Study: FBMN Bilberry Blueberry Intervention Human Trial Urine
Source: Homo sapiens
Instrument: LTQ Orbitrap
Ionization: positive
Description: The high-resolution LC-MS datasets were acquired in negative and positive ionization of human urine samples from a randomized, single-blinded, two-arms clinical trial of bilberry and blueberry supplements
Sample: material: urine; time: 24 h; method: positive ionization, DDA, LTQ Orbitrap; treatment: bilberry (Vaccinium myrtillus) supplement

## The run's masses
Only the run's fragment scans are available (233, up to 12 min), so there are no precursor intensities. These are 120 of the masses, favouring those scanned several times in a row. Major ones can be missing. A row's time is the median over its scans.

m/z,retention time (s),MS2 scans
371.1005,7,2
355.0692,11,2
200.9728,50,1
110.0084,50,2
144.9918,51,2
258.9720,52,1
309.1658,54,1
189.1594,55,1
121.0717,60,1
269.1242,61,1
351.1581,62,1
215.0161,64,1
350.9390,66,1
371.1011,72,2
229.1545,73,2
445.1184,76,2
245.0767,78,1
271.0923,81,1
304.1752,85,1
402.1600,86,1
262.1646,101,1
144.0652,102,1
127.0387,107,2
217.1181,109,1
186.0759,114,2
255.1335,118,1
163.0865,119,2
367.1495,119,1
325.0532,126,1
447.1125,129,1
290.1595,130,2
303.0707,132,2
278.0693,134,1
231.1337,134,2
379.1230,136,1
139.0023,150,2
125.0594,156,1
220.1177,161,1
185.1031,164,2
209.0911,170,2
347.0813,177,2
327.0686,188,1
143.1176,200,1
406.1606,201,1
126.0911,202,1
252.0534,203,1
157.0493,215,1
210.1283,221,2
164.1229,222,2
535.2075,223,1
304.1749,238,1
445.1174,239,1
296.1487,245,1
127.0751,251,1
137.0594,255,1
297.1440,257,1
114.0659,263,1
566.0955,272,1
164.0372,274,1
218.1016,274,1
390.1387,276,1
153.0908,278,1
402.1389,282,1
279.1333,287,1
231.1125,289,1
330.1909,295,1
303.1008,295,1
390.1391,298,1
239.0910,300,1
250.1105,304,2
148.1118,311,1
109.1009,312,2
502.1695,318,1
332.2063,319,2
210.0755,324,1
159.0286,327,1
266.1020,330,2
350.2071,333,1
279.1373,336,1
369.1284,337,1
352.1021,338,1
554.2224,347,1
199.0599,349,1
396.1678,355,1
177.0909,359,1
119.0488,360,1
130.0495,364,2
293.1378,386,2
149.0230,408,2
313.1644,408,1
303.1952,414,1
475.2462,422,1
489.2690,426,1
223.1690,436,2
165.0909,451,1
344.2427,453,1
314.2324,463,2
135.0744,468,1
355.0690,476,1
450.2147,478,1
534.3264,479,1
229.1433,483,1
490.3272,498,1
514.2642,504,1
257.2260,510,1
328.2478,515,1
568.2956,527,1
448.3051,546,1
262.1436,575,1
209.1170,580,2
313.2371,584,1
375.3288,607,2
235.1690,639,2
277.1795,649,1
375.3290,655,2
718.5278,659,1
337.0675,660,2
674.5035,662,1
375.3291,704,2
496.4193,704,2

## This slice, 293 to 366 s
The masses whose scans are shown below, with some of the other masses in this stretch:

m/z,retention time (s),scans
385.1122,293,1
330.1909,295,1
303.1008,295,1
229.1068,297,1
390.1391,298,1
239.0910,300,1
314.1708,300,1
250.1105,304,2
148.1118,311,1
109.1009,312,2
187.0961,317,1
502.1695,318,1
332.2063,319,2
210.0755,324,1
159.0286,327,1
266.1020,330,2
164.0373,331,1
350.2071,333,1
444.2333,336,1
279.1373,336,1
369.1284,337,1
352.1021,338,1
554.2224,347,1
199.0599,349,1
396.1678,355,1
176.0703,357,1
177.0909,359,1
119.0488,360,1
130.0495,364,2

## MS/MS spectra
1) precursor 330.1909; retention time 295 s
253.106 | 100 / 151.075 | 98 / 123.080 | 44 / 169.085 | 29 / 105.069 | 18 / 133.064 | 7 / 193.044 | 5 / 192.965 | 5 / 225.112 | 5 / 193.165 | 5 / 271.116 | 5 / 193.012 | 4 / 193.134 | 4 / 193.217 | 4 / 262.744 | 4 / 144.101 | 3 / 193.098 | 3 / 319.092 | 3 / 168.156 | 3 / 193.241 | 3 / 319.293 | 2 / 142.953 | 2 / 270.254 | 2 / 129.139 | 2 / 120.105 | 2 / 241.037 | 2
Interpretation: Composition C16H28NO6+; not identified further.
Peaks: 253.106 = C13H17O5+; 225.112 = C12H17O4+; 169.085 = C9H13O3+; 151.075 = C9H11O2+; 133.064 = C9H9O+; 123.080 = C8H11O+; 105.069 = C8H9+

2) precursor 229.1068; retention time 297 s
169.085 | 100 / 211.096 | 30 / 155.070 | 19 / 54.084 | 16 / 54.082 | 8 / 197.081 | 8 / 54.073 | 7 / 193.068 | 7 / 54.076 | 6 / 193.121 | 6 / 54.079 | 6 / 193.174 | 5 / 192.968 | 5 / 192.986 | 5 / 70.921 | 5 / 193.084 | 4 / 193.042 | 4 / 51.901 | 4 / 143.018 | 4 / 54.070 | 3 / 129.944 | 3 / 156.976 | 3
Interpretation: Composition C11H17O5+; not identified further.
Possible structures for C11H16O5 [M+H]+ (probability): dimethyl (E)-2-(2-oxopropyl)hex-2-enedioate, COC(=O)CCC=C(CC(C)=O)C(=O)OC, p=0.12; COC(=O)C1CC2OC2C(C)C1C(=O)OC, p=0.05; Jatamanin i, COC1OC(=O)C2C3CC(O)C2(C)OCC13, p=0.05; other, p=0.78
Peaks: 211.096 = C11H15O4+; 197.081 = C10H13O4+; 169.085 = C9H13O3+; 155.070 = C8H11O3+

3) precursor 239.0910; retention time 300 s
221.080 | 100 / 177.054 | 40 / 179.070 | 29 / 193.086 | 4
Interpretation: Likely formula C12H14O5 ([M+H]+, ion C12H15O5+).
Peaks: 221.080 = C12H13O4+; 179.070 = C10H11O3+; 177.054 = C10H9O3+

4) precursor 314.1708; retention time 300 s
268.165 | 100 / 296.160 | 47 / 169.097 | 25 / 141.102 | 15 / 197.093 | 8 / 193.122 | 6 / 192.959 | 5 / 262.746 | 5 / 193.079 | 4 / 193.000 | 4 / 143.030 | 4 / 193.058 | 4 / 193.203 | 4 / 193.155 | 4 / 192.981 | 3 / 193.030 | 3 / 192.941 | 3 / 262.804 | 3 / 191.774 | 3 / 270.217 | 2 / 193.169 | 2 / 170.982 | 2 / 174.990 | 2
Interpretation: Likely formula C14H23N3O5 ([M+H]+, ion C14H24N3O5+). Likely class: Carboxylic acids and derivatives.
Possible structures for C14H23N3O5 [M+H]+ (probability): CCC1(CC)NC(=O)N(CC(=O)NC(C(=O)O)C(C)C)C1=O, p=0.13; other, p=0.87
Peaks: 296.160 = C14H22N3O4+; 268.165 = C13H22N3O3+; 193.122 = C12H17O2+; 169.097 = C8H13N2O2+; 141.102 = C7H13N2O+

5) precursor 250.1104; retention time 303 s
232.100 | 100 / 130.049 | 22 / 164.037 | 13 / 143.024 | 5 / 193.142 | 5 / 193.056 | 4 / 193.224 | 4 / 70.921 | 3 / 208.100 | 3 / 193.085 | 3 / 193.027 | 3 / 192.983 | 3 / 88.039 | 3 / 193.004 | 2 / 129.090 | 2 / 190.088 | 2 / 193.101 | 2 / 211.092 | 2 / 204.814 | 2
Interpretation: Likely formula C10H19NO4S ([M+H]+, ion C10H20NO4S+).
Peaks: 232.100 = C10H18NO3S+; 164.037 = C5H10NO3S+; 130.049 = C5H8NO3+

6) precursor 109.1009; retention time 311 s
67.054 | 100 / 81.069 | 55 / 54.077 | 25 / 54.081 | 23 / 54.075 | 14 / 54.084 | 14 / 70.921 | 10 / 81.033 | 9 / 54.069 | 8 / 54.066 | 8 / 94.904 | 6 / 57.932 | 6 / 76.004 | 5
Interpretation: Composition C8H13+; not identified further.
Peaks: 81.069 = C6H9+; 67.054 = C5H7+

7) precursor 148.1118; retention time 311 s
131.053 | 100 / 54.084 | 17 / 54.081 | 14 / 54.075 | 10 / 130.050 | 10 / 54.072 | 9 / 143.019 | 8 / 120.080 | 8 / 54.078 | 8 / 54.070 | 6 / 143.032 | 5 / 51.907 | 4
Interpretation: Ion formula probably C10H14N+. May be an in-source fragment. Some main peaks are unassigned, so the spectrum may be mixed.

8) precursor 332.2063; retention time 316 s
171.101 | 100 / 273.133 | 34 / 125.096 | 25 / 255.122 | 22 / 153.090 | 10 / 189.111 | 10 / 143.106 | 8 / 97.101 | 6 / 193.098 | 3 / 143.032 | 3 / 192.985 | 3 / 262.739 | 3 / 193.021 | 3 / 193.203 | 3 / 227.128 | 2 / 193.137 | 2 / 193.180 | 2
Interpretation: Composition C16H30NO6+; not identified further.
Peaks: 273.133 = C13H21O6+; 255.122 = C13H19O5+; 189.111 = C9H17O4+; 171.101 = C9H15O3+; 153.090 = C9H13O2+; 143.106 = C8H15O2+; 125.096 = C8H13O+; 97.101 = C7H13+

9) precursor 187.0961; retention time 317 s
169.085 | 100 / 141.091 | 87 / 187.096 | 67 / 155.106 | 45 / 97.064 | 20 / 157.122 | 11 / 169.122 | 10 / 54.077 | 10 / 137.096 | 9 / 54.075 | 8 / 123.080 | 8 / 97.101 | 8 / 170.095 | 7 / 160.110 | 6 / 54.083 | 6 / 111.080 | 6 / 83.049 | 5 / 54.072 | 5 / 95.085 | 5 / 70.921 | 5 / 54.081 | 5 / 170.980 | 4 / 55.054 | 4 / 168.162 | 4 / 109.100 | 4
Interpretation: Likely formula C9H14O4 ([M+H]+, ion C9H15O4+).
Peaks: 187.096 = C9H15O4+ precursor; 169.085 = C9H13O3+; 141.091 = C8H13O2+; 123.080 = C8H11O+; 111.080 = C7H11O+; 109.100 = C8H13+; 97.101 = C7H13+; 97.064 = C6H9O+; 95.085 = C7H11+; 83.049 = C5H7O+; 55.054 = C4H7+

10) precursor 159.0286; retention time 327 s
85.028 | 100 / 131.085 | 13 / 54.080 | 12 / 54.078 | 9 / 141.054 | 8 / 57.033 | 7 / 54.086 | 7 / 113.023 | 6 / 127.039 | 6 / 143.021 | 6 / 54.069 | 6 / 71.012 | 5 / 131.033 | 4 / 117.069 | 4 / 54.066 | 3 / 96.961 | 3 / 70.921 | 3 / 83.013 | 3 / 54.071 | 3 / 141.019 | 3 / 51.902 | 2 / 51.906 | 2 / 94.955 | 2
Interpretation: Ion formula probably C6H7O5+.
Peaks: 131.033 = C5H7O4+; 113.023 = C5H5O3+; 85.028 = C4H5O2+; 71.012 = C3H3O2+; 57.033 = C3H5O+

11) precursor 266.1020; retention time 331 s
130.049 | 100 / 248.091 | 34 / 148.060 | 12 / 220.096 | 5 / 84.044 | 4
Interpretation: Tentatively N-Phenylacetylglutamic acid, O=C(O)CCC(NC(=O)Cc1ccccc1)C(=O)O (C13H15NO5, [M+H]+). Likely class: Carboxylic acids and derivatives.
Possible structures for C13H15NO5 [M+H]+ (probability): N-Phenylacetylglutamic acid, O=C(O)CCC(NC(=O)Cc1ccccc1)C(=O)O, p=0.51; other, p=0.49
Peaks: 248.091 = C13H14NO4+; 220.096 = C12H14NO3+; 148.060 = C5H10NO4+; 130.049 = C5H8NO3+; 84.044 = C4H6NO+

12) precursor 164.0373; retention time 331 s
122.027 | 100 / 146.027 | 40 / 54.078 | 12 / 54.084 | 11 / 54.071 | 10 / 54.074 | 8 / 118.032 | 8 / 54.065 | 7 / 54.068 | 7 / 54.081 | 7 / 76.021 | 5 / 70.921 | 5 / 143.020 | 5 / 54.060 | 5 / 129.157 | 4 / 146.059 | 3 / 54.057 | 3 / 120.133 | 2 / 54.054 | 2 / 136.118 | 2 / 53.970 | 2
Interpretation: Tentatively N-acetyl-l-cysteine, CC(=O)NC(CS)C(=O)O (C5H9NO3S, [M+H]+). This spectrum alone may not be enough to confirm it.
Possible structures for C5H9NO3S [M+H]+ (probability): N-acetyl-l-cysteine, CC(=O)NC(CS)C(=O)O, p=0.51; other, p=0.49
Peaks: 146.027 = C5H8NO2S+; 122.027 = C3H8NO2S+; 118.032 = C4H8NOS+; 76.021 = C2H6NS+

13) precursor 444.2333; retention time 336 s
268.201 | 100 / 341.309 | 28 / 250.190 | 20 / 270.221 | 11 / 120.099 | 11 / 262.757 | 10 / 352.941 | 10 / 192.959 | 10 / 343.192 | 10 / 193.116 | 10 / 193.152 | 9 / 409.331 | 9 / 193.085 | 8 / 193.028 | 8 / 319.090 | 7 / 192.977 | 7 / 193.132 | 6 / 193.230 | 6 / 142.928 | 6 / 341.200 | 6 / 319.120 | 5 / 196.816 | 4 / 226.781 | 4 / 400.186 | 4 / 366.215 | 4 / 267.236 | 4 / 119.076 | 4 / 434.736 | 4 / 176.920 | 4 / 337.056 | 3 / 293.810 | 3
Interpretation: Likely formula C20H33N3O8 ([M+H]+, ion C20H34N3O8+).
Peaks: 270.221 = C19H28N+; 268.201 = C14H26N3O2+; 250.190 = C14H24N3O+; 193.085 = C11H13O3+

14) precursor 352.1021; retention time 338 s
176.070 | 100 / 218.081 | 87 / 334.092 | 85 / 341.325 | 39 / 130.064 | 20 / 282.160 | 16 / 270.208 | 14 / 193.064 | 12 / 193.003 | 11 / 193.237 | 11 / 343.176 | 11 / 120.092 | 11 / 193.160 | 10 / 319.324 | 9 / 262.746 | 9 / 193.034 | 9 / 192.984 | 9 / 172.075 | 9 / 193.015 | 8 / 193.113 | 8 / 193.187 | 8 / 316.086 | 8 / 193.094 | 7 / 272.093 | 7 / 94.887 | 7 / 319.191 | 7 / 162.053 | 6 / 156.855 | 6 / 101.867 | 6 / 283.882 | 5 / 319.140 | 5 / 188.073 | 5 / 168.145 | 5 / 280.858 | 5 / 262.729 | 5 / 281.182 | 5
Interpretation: Likely formula C16H17NO8 ([M+H]+, ion C16H18NO8+).
Possible structures for C16H17NO8 [M+H]+ (probability): O=C(O)Cc1cn(C2OC(C(=O)O)C(O)C(O)C2O)c2ccccc12 (in silico), p=0.17; other, p=0.83
Peaks: 334.092 = C16H16NO7+; 218.081 = C12H12NO3+; 193.064 = C14H9O+; 193.034 = C6H9O7+; 176.070 = C10H10NO2+; 172.075 = C11H10NO+; 130.064 = C9H8N+; 120.092 = C9H12+•

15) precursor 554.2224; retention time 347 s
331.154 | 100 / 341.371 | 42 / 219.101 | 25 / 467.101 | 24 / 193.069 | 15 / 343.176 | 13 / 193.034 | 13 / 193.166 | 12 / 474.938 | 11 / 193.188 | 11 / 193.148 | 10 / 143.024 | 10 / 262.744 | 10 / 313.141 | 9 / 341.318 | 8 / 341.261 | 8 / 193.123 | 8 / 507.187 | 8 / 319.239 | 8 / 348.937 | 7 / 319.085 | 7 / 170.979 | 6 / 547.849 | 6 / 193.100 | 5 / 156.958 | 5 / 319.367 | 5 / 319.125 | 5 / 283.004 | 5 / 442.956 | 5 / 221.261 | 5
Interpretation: Likely formula C26H32O12 ([M+NH4]+, ion C26H36NO12+).
Peaks: 343.176 = C20H25NO4+•; 331.154 = C19H23O5+; 319.085 = C9H19O12+; 219.101 = C13H15O3+; 193.123 = C12H17O2+; 193.100 = C15H13+; 193.034 = C6H9O7+

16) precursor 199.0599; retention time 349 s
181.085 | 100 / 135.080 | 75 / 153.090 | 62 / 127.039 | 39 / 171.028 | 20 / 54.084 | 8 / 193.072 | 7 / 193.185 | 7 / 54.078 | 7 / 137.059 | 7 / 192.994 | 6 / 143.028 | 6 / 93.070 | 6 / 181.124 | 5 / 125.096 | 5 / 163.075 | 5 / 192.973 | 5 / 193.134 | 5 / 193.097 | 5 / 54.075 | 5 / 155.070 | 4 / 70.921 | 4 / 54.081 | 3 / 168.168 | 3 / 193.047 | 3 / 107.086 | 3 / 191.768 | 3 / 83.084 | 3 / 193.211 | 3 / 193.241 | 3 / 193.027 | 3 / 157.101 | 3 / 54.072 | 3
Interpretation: Likely formula C9H10O5 ([M+H]+, ion C9H11O5+). Some main peaks are unassigned, so the spectrum may be mixed.

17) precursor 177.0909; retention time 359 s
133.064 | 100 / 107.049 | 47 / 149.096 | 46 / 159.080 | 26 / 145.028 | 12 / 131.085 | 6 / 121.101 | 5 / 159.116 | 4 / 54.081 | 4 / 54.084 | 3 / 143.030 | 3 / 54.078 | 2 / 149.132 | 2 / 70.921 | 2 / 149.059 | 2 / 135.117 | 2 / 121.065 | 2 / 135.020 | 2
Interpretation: Composition C11H13O2+; not identified further.
Peaks: 159.080 = C11H11O+; 149.096 = C10H13O+; 133.064 = C9H9O+; 131.085 = C10H11+; 121.101 = C9H13+; 107.049 = C7H7O+

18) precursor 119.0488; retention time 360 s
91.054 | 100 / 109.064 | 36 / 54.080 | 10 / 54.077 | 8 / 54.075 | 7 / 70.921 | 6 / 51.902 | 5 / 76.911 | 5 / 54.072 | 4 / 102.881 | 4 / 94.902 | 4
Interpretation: Ion formula probably C8H7O+. This scan alone may not settle the call.
Peaks: 91.054 = C7H7+

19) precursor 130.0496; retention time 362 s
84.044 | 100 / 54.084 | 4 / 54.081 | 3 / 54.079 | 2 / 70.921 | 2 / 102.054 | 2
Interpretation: Composition C5H8NO3+; not identified further.
Peaks: 84.044 = C4H6NO+

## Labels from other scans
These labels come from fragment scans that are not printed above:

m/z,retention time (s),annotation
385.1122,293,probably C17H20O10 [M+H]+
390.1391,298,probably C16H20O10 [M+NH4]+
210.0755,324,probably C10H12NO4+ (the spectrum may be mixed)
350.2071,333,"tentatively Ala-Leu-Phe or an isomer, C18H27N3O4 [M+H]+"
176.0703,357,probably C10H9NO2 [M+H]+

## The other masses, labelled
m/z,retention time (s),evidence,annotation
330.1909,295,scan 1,C16H28NO6+
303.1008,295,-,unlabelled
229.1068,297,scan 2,C11H17O5+
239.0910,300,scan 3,probably C12H14O5 [M+H]+
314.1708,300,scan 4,probably C14H23N3O5 [M+H]+
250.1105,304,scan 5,probably C10H19NO4S [M+H]+
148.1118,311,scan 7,tentatively C10H14N+ (the spectrum may be mixed)
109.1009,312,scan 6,C8H13+
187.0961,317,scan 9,probably C9H14O4 [M+H]+
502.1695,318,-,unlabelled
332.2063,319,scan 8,C16H30NO6+
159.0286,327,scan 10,tentatively C6H7O5+
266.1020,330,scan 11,"tentatively N-Phenylacetylglutamic acid, C13H15NO5 [M+H]+"
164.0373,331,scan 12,"tentatively N-acetyl-l-cysteine, C5H9NO3S [M+H]+"
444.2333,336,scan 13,probably C20H33N3O8 [M+H]+
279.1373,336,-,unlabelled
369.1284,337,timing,probably [M+NH4]+ of the molecule that gives 352.1021 (C16H17NO8)
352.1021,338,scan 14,probably C16H17NO8 [M+H]+
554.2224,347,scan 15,probably C26H32O12 [M+NH4]+
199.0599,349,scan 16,probably C9H10O5 [M+H]+ (the spectrum may be mixed)
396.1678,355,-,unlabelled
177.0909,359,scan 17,C11H13O2+
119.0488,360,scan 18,tentatively C8H7O+
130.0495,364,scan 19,C5H8NO3+

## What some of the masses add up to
- At 338 s, 2 masses probably come from one molecule, C16H17NO8: 352.1021 [M+H]+ and 369.1284 [M+NH4]+.